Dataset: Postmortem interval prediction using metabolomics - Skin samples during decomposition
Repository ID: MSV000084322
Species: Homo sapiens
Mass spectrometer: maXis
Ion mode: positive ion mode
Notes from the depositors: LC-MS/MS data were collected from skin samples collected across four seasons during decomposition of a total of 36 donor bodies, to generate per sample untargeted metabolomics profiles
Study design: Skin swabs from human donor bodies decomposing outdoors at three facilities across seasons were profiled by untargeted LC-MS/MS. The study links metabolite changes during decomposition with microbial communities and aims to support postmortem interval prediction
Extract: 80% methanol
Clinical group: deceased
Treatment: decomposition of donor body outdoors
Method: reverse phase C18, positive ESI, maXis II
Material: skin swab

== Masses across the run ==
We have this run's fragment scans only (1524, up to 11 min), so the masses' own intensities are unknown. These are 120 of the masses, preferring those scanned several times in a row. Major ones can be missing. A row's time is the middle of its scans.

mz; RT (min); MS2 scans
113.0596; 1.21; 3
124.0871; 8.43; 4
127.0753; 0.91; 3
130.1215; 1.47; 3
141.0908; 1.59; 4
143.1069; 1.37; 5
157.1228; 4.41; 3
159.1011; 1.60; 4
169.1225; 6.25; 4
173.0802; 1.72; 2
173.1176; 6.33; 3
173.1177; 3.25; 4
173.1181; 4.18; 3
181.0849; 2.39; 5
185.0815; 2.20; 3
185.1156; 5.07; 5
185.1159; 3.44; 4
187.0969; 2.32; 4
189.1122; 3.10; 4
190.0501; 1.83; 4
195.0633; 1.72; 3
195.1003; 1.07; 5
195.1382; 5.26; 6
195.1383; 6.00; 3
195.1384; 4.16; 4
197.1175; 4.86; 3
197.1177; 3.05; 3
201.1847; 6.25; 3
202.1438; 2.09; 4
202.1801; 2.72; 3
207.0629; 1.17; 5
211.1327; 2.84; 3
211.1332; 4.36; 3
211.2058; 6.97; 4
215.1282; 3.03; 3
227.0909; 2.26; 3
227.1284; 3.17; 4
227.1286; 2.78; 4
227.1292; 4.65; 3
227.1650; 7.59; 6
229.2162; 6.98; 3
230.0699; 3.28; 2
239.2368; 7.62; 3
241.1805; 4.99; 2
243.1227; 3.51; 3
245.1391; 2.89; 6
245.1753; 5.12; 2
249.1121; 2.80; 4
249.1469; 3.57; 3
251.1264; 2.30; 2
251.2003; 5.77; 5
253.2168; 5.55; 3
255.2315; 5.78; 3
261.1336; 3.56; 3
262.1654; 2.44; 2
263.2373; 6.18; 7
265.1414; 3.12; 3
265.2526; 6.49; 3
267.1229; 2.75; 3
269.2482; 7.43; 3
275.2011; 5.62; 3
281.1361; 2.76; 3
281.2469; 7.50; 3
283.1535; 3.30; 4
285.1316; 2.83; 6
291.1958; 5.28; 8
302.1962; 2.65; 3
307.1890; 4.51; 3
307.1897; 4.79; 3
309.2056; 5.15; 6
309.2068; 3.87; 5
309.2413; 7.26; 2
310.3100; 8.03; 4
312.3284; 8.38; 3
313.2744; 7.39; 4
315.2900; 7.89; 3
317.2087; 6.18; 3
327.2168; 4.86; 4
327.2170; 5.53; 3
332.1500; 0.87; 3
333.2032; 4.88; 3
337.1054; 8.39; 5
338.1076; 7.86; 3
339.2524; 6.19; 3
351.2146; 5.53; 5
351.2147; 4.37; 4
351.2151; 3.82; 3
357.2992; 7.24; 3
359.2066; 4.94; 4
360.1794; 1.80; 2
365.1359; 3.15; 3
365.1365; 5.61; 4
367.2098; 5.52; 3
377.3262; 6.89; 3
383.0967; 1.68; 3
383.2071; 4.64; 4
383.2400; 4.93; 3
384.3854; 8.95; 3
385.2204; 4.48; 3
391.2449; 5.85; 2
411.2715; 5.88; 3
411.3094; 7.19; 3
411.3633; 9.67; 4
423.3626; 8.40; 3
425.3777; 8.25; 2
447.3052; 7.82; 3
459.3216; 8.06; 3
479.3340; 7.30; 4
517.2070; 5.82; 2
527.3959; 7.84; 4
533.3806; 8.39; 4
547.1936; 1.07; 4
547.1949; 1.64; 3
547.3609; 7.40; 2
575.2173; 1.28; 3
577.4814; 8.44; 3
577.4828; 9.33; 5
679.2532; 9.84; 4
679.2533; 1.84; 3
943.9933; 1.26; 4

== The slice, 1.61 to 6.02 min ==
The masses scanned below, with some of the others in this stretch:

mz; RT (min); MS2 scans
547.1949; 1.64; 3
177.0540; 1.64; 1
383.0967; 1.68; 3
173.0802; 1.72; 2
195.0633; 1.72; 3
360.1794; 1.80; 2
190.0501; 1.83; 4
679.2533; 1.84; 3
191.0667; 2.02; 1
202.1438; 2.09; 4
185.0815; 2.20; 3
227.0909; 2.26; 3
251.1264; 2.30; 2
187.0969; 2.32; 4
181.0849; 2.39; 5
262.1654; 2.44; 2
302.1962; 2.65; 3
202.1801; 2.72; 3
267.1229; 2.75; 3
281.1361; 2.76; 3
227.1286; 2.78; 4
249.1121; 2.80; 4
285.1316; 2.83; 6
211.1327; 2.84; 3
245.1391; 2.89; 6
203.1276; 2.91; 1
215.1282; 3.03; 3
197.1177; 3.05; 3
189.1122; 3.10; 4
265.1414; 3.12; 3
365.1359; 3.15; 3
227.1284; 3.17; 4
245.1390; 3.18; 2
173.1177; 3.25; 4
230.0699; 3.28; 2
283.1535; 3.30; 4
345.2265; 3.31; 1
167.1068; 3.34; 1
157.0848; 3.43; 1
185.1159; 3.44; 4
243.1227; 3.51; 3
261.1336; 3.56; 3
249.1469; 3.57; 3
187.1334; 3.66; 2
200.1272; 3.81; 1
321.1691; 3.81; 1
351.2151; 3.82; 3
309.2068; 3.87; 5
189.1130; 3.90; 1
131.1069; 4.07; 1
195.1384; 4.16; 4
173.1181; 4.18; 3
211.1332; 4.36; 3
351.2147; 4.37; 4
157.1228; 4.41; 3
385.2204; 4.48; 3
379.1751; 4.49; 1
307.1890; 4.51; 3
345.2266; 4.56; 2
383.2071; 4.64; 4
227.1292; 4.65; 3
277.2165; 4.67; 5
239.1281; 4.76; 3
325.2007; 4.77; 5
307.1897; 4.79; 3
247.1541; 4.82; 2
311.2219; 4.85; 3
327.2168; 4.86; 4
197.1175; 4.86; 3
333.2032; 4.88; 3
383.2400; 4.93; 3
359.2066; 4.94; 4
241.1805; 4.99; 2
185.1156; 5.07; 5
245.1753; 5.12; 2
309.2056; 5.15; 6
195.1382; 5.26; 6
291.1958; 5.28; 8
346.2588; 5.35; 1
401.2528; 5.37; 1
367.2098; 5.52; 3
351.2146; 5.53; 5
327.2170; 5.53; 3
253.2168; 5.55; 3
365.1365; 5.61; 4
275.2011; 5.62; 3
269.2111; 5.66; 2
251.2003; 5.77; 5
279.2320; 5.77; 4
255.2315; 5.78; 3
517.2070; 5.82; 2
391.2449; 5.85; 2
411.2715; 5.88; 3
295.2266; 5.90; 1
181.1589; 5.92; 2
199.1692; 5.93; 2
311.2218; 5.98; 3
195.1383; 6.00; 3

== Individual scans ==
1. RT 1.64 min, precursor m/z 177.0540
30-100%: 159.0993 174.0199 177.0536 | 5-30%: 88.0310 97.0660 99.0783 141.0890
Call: Tentative composition C10H9O3+. This ion alone may not settle the call.

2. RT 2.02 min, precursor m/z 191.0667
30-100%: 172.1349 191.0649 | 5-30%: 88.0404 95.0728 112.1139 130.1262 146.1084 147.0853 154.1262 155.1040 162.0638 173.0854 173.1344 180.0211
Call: Small ions: 88.0404 C3H6NO2+.

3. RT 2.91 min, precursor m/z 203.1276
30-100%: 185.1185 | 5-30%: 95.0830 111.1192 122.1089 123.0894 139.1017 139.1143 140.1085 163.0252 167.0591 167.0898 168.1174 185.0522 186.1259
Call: Tentative composition C10H19O4+. Estimated probability 0.73.
Possible structures for C10H18O4 [M+H]+ (probability):
Sebacic acid, O=C(O)CCCCCCCCC(=O)O (0.17)
not listed (0.83)
Peaks:
185.1185 C10H17O3+ loss of H2O

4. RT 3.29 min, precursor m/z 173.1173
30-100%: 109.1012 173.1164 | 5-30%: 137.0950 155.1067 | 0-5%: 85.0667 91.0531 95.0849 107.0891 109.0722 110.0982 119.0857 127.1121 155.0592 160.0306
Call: Ion formula C9H17O3+; adduct and structure open. Estimated probability 1.00.
Peaks:
85.0667 C5H9O+ loss of C4H8O2
91.0531 C7H7+
95.0849 C7H11+ loss of C2H6O3
109.1012 C8H13+ loss of CH2O2 + H2O
119.0857 C9H11+ loss of 3 H2O
127.1121 C8H15O+ loss of CH2O2
137.0950 C9H13O+ loss of 2 H2O
155.1067 C9H15O2+ loss of H2O
173.1164 precursor

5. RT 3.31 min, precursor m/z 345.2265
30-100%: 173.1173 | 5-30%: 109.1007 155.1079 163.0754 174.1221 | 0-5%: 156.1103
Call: Ion formula C18H33O6+; adduct and structure open. Estimated probability 0.96.
Peaks:
109.1007 C8H13+
155.1079 C9H15O2+
163.0754 C10H11O2+
173.1173 C9H17O3+

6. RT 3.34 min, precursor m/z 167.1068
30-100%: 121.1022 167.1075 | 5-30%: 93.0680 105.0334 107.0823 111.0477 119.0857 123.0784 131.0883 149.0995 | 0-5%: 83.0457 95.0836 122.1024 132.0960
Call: C10H15O2+; most likely C10H14O2 as [M+H]+. No structure assigned. Estimated probability 0.96.
Possible structures for C10H14O2 [M+H]+ (probability):
Nepetalactone, CC1=COC(=O)C2C(C)CCC12 (0.32)
C=C(C)C1CC(=O)C2(C)OC2C1 (0.11)
Wine lactone, CC1=CC2OC(=O)C(C)C2CC1 (0.04)
not listed (0.53)
Peaks:
105.0334 C7H5O+
119.0857 C9H11+ loss of CH4O2
121.1022 C9H13+ loss of CH2O2
167.1075 precursor

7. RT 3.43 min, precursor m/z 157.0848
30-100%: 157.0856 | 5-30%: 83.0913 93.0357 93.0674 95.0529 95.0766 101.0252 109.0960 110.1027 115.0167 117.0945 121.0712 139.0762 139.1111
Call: Tentative composition C8H13O3+. This scan alone may not settle the call. Some main peaks are unassigned, so the spectrum may be mixed.

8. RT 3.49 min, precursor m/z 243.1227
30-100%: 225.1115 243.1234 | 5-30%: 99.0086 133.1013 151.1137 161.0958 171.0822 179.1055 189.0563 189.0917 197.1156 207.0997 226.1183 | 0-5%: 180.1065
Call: Ion formula C12H19O5+; adduct and structure open. Estimated probability 1.00.
Peaks:
99.0086 C4H3O3+
133.1013 C10H13+
161.0958 C11H13O+
171.0822 C12H11O+
179.1055 C11H15O2+ loss of CH2O2 + H2O
189.0917 C12H13O2+ loss of 3 H2O
197.1156 C11H17O3+ loss of CH2O2
207.0997 C12H15O3+ loss of 2 H2O
225.1115 C12H17O4+ loss of H2O
243.1234 precursor

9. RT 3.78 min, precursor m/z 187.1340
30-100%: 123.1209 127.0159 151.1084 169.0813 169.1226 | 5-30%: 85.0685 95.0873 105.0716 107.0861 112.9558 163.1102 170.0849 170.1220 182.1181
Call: Tentative composition C10H19O3+. This ion alone may not settle the call. Some main peaks are unassigned, so the spectrum may be mixed.

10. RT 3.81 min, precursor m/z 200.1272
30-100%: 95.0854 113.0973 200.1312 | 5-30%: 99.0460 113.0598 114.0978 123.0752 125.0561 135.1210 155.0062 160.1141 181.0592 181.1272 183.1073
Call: Candidate ion formulas, none certain: C10H18NO3+ 0.09.

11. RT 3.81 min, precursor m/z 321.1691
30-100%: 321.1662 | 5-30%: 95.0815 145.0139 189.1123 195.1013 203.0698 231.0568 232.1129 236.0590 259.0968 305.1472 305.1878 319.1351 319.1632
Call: Tentative composition C18H25O5+.

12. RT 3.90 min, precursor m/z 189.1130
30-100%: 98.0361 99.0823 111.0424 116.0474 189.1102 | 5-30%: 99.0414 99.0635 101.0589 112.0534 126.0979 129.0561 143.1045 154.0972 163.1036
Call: Tentative composition C9H17O4+. This spectrum alone may not be enough to confirm it. Estimated probability 0.73.
Possible structures for C9H16O4 [M+H]+ (probability):
6-oxo-6-propoxyhexanoic acid, CCCOC(=O)CCCCC(=O)O (0.14)
propyl 2,3-dihydroxy-4-methylpent-3-enoate, CCCOC(=O)C(O)C(O)=C(C)C (0.04)
not listed (0.82)
Peaks:
99.0823 C6H11O+ loss of C3H6O3
101.0589 C5H9O2+ loss of C4H8O2
111.0424 C6H7O2+
129.0561 C6H9O3+ loss of C3H8O
189.1102 precursor

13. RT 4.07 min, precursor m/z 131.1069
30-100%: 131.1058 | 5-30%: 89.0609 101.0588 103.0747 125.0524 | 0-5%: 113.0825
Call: C7H15O2+; most likely C7H14O2 as [M+H]+. No structure assigned. Estimated probability 0.96.
Possible structures for C7H14O2 [M+H]+ (probability):
Methyl hexanoate, CCCCCC(=O)OC (0.41)
pentyl acetate, CCCCCOC(C)=O (0.18)
Ethyl isovalerate, CCOC(=O)CC(C)C (0.08)
not listed (0.33)
Peaks:
101.0588 C5H9O2+ loss of C2H6
103.0747 C5H11O2+ loss of C2H4
131.1058 precursor

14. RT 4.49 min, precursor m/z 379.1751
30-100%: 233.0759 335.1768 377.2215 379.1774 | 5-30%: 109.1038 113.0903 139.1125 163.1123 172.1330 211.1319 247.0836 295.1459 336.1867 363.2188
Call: Tentative composition C20H27O7+. This spectrum alone may not be enough to confirm it. Some main peaks are unassigned, so the spectrum may be mixed.

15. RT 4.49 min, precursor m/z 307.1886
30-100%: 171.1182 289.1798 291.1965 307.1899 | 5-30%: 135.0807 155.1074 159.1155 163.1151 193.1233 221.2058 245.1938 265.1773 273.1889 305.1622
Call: Tentative composition C18H27O4+.

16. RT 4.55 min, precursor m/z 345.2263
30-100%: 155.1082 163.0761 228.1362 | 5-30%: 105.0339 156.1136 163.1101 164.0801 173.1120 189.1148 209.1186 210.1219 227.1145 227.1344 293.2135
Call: Small ions: 155.1082 C9H15O2+.

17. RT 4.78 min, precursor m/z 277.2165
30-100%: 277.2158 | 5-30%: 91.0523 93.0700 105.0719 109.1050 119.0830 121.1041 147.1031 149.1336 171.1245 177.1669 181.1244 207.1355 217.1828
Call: Ion formula C18H29O2+; adduct and structure open.

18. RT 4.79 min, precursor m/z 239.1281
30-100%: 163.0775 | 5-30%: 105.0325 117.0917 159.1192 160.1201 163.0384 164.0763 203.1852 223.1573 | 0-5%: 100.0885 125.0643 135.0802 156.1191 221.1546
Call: Ion formula C13H19O4+; adduct and structure open. This scan alone may not settle the call. Some main peaks are unassigned, so the spectrum may be mixed.

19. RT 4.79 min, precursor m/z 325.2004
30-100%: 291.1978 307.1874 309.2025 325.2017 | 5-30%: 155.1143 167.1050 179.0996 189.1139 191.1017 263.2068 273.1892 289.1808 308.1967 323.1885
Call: Tentative composition C18H29O5+.

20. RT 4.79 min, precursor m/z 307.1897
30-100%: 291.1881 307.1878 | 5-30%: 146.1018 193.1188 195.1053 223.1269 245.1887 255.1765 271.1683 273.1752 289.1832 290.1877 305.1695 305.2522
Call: Tentative composition C18H27O4+. This scan alone may not settle the call.

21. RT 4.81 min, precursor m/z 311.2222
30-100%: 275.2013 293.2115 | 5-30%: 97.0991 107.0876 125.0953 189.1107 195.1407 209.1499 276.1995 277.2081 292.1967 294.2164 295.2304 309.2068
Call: C18H31O4+; most likely C18H30O4 as [M+H]+. No structure assigned. Estimated probability 0.82.
Peaks:
125.0953 C8H13O+
189.1107 C9H17O4+
275.2013 C18H27O2+ loss of 2 H2O
293.2115 C18H29O3+ loss of H2O

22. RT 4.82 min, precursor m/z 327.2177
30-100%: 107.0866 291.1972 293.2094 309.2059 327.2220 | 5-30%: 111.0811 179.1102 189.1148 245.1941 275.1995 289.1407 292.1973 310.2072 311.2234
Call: Tentative composition C18H31O5+. This scan alone may not settle the call.

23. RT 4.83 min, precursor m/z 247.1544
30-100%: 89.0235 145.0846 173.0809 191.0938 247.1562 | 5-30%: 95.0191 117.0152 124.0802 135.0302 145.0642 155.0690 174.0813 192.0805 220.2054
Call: C12H23O5+; most likely C12H22O5 as [M+H]+. No structure assigned. This scan alone may not settle the call. Estimated probability 0.92.
Possible structures for C12H22O5 [M+H]+ (probability):
dibutyl (s)-malate, CCCCOC(=O)CC(O)C(=O)OCCCC (0.17)
butyl 2-(2-butoxy-2-oxoethoxy)acetate, CCCCOC(=O)COCC(=O)OCCCC (0.05)
not listed (0.78)
Peaks:
89.0235 C3H5O3+
135.0302 C4H7O5+
145.0642 C10H9O+
145.0846 C7H13O3+
173.0809 C8H13O4+ loss of C4H10O
247.1562 precursor

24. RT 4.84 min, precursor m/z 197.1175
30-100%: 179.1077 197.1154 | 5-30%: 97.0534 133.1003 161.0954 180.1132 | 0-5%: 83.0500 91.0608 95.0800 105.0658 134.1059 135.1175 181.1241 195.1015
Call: [M+H]+ of C11H16O3; best candidate, uncertain: Loliolide, CC1(C)CC(O)CC2(C)OC(=O)C=C12. Estimated probability 0.57.
Possible structures for C11H16O3 [M+H]+ (probability):
Loliolide, CC1(C)CC(O)CC2(C)OC(=O)C=C12 (0.57)
CC1(C)CC(O)CC2(C)OC1=CC2=O (0.06)
CC1(C)CC2CC(C)(C=O)C1(C=O)O2 (0.03)
not listed (0.34)
Peaks:
83.0500 C5H7O+
133.1003 C10H13+ loss of CH2O2 + H2O
135.1175 C10H15+ loss of CH2O3
161.0954 C11H13O+ loss of 2 H2O
179.1077 C11H15O2+ loss of H2O
197.1154 precursor

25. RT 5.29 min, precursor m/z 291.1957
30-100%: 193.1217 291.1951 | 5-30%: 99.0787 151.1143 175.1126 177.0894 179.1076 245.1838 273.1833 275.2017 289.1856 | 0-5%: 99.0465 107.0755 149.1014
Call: Ion formula C18H27O3+; adduct and structure open. Estimated probability 0.95.
Peaks:
99.0787 C6H11O+
175.1126 C12H15O+
177.0894 C11H13O2+
179.1076 C11H15O2+
193.1217 C12H17O2+ loss of C6H10O
273.1833 C18H25O2+ loss of H2O
291.1951 precursor

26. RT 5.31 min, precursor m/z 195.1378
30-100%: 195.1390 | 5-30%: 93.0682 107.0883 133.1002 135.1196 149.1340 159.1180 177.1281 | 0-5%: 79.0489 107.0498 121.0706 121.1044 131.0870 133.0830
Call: Ion formula C12H19O2+; adduct and structure open. Estimated probability 1.00.
Peaks:
93.0682 C7H9+
107.0498 C7H7O+ loss of C5H12O
131.0870 C10H11+
133.1002 C10H13+ loss of C2H6O2
149.1340 C11H17+ loss of CH2O2
159.1180 C12H15+ loss of 2 H2O
177.1281 C12H17O+ loss of H2O
195.1390 precursor

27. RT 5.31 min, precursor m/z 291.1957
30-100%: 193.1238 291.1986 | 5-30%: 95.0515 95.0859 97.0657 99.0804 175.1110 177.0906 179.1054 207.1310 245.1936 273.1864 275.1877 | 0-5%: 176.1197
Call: Ion formula C18H27O3+; adduct and structure open. Estimated probability 0.98.
Peaks:
95.0859 C7H11+
97.0657 C6H9O+
99.0804 C6H11O+
175.1110 C12H15O+
177.0906 C11H13O2+
179.1054 C11H15O2+
193.1238 C12H17O2+ loss of C6H10O
273.1864 C18H25O2+ loss of H2O
291.1986 precursor

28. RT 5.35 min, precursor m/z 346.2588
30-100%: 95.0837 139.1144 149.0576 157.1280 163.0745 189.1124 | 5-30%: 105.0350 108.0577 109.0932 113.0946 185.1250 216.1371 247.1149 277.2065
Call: No confident match or formula.

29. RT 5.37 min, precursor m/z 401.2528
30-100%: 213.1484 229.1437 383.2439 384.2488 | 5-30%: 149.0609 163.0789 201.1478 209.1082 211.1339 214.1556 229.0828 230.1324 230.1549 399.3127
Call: Precursor loses H2O to 383.2439. Candidate ion formulas, none certain: C22H33N4O3+ 0.38.

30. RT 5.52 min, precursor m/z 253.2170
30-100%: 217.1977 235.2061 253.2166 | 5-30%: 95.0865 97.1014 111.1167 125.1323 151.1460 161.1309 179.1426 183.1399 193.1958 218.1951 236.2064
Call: Ion formula C16H29O2+; adduct and structure open. Estimated probability 0.99.
Peaks:
95.0865 C7H11+
97.1014 C7H13+
111.1167 C8H15+
125.1323 C9H17+
179.1426 C12H19O+ loss of C4H10O
183.1399 C11H19O2+ loss of C5H10
193.1958 C14H25+ loss of C2H4O2
217.1977 C16H25+ loss of 2 H2O
235.2061 C16H27O+ loss of H2O
253.2166 precursor

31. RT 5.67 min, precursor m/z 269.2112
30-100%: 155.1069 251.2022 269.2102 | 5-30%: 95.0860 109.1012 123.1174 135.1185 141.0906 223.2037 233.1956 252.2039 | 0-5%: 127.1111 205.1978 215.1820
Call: C16H29O3+; most likely C16H28O3 as [M+H]+. No structure assigned. Estimated probability 0.73.
Peaks:
95.0860 C7H11+
109.1012 C8H13+
123.1174 C9H15+
127.1111 C8H15O+
135.1185 C10H15+
141.0906 C8H13O2+
155.1069 C9H15O2+
215.1820 C16H23+ loss of 3 H2O
223.2037 C15H27O+ loss of CH2O2
251.2022 C16H27O2+ loss of H2O
269.2102 precursor

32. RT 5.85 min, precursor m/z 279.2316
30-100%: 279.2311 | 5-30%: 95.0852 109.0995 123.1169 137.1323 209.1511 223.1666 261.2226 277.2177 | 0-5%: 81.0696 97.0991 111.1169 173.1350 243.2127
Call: Ion formula C18H31O2+; adduct and structure open. Estimated probability 1.00. Likely class: Fatty Acyls.
Peaks:
81.0696 C6H9+
95.0852 C7H11+
109.0995 C8H13+
111.1169 C8H15+
123.1169 C9H15+
137.1323 C10H17+
243.2127 C18H27+ loss of 2 H2O
261.2226 C18H29O+ loss of H2O
279.2311 precursor

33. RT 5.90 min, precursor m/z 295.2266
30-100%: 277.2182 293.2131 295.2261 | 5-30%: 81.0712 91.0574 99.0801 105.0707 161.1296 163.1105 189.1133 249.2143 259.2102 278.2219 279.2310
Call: Ion formula C18H31O3+; adduct and structure open. Estimated probability 1.00.
Peaks:
81.0712 C6H9+
99.0801 C6H11O+
105.0707 C8H9+
163.1105 C11H15O+
277.2182 C18H29O2+ loss of H2O
295.2261 precursor

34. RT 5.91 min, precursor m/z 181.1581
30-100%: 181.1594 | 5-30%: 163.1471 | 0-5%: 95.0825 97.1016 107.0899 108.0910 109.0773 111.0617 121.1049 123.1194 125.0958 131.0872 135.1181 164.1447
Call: C12H21O+; most likely C12H20O as [M+H]+. No structure assigned. Estimated probability 0.98.
Peaks:
97.1016 C7H13+ loss of C5H8O
125.0958 C8H13O+ loss of C4H8
135.1181 C10H15+ loss of C2H6O
163.1471 C12H19+ loss of H2O
181.1594 precursor

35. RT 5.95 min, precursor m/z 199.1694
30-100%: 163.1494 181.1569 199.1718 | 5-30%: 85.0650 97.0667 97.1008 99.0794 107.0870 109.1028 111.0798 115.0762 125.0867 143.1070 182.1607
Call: Ion formula C12H23O2+; adduct and structure open. Estimated probability 1.00.
Peaks:
85.0650 C5H9O+
97.1008 C7H13+
99.0794 C6H11O+
107.0870 C8H11+
109.1028 C8H13+ loss of C4H10O2
111.0798 C7H11O+ loss of C5H12O
115.0762 C6H11O2+ loss of C6H12
143.1070 C8H15O2+ loss of C4H8
163.1494 C12H19+ loss of 2 H2O
181.1569 C12H21O+ loss of H2O

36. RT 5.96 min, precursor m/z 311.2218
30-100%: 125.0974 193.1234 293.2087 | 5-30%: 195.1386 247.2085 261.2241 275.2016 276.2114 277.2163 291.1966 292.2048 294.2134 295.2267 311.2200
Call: Ion formula C18H31O4+; adduct and structure open. Estimated probability 0.97.
Peaks:
125.0974 C8H13O+
193.1234 C12H17O2+
195.1386 C12H19O2+
247.2085 C17H27O+ loss of CH2O2 + H2O
275.2016 C18H27O2+ loss of 2 H2O
293.2087 C18H29O3+ loss of H2O
311.2200 precursor

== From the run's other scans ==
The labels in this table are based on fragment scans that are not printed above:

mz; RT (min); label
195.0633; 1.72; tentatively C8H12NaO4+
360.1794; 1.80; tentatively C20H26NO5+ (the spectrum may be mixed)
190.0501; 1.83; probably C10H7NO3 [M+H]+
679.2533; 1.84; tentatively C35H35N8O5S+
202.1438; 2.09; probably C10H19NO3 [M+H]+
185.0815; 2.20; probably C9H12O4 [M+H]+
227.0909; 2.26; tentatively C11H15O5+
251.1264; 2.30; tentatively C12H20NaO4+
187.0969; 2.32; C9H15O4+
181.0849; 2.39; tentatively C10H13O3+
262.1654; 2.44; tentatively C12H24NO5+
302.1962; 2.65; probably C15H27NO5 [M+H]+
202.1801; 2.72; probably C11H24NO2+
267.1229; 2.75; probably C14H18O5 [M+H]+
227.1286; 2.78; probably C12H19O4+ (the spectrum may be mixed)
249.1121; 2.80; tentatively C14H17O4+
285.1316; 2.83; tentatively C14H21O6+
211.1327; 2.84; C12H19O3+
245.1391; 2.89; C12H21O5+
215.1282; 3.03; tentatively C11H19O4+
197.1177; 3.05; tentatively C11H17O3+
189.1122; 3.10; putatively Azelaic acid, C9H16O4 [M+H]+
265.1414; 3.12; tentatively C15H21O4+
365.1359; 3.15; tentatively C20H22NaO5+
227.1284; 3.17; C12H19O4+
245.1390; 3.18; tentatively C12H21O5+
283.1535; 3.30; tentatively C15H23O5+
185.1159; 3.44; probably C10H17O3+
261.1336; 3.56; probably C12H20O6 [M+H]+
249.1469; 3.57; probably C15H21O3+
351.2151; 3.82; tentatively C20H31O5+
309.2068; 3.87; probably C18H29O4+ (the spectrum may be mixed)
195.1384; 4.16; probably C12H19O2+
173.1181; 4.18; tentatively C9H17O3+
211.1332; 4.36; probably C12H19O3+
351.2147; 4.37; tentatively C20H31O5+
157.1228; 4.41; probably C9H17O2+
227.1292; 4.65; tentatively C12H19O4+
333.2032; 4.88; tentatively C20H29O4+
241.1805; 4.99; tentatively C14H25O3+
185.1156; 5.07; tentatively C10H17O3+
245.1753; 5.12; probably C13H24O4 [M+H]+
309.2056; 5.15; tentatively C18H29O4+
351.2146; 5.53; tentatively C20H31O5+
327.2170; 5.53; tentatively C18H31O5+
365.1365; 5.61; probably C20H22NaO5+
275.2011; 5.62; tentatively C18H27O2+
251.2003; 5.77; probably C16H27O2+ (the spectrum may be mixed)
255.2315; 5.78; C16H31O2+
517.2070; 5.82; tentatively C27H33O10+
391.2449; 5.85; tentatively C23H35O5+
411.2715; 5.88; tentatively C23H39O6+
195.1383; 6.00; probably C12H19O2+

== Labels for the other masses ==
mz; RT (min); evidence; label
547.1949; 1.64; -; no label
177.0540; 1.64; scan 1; tentatively C10H9O3+
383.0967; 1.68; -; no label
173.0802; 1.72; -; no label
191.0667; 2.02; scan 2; no label
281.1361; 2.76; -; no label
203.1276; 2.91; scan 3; tentatively C10H19O4+
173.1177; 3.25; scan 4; C9H17O3+
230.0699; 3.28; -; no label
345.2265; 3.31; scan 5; C18H33O6+
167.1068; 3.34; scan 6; probably C10H14O2 [M+H]+
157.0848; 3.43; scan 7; tentatively C8H13O3+ (the spectrum may be mixed)
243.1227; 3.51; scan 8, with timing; probably [M+H-H2O]+ of the molecule that gives 261.1336 (C12H20O6)
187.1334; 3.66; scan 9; tentatively C10H19O3+ (the spectrum may be mixed)
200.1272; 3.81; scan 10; no label
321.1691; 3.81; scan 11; tentatively C18H25O5+
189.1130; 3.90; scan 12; tentatively C9H17O4+
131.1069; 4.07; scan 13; probably C7H14O2 [M+H]+
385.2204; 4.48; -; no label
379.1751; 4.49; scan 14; tentatively C20H27O7+ (the spectrum may be mixed)
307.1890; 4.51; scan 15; tentatively C18H27O4+
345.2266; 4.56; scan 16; no label
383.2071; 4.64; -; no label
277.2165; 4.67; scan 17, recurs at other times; probably C18H29O2+ (perhaps background, or a peak's tail)
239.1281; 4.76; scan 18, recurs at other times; probably C13H19O4+ (the spectrum may be mixed) (perhaps background, or a peak's tail)
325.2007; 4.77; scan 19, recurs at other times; tentatively C18H29O5+ (perhaps background, or a peak's tail)
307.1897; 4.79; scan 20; tentatively C18H27O4+
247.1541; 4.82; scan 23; probably C12H22O5 [M+H]+
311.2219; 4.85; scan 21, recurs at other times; probably C18H30O4 [M+H]+ (perhaps background, or a peak's tail)
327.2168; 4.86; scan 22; tentatively C18H31O5+
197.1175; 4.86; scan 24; tentatively Loliolide, C11H16O3 [M+H]+
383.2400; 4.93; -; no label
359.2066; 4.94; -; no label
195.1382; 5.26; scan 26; C12H19O2+
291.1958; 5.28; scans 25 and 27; C18H27O3+
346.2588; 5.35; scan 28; no label
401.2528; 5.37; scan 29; no label
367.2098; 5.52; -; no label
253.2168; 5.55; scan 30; C16H29O2+
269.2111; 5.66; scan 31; probably C16H28O3 [M+H]+
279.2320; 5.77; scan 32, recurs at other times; C18H31O2+ (perhaps background, or a peak's tail)
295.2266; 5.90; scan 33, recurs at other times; C18H31O3+ (perhaps background, or a peak's tail)
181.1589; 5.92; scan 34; probably C12H20O [M+H]+
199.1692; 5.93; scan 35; C12H23O2+
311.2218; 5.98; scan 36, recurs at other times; C18H31O4+ (perhaps background, or a peak's tail)

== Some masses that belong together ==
- At 3.56 min, 2 masses probably come from one molecule, C12H20O6: 261.1336 [M+H]+ and 243.1227 [M+H-H2O]+.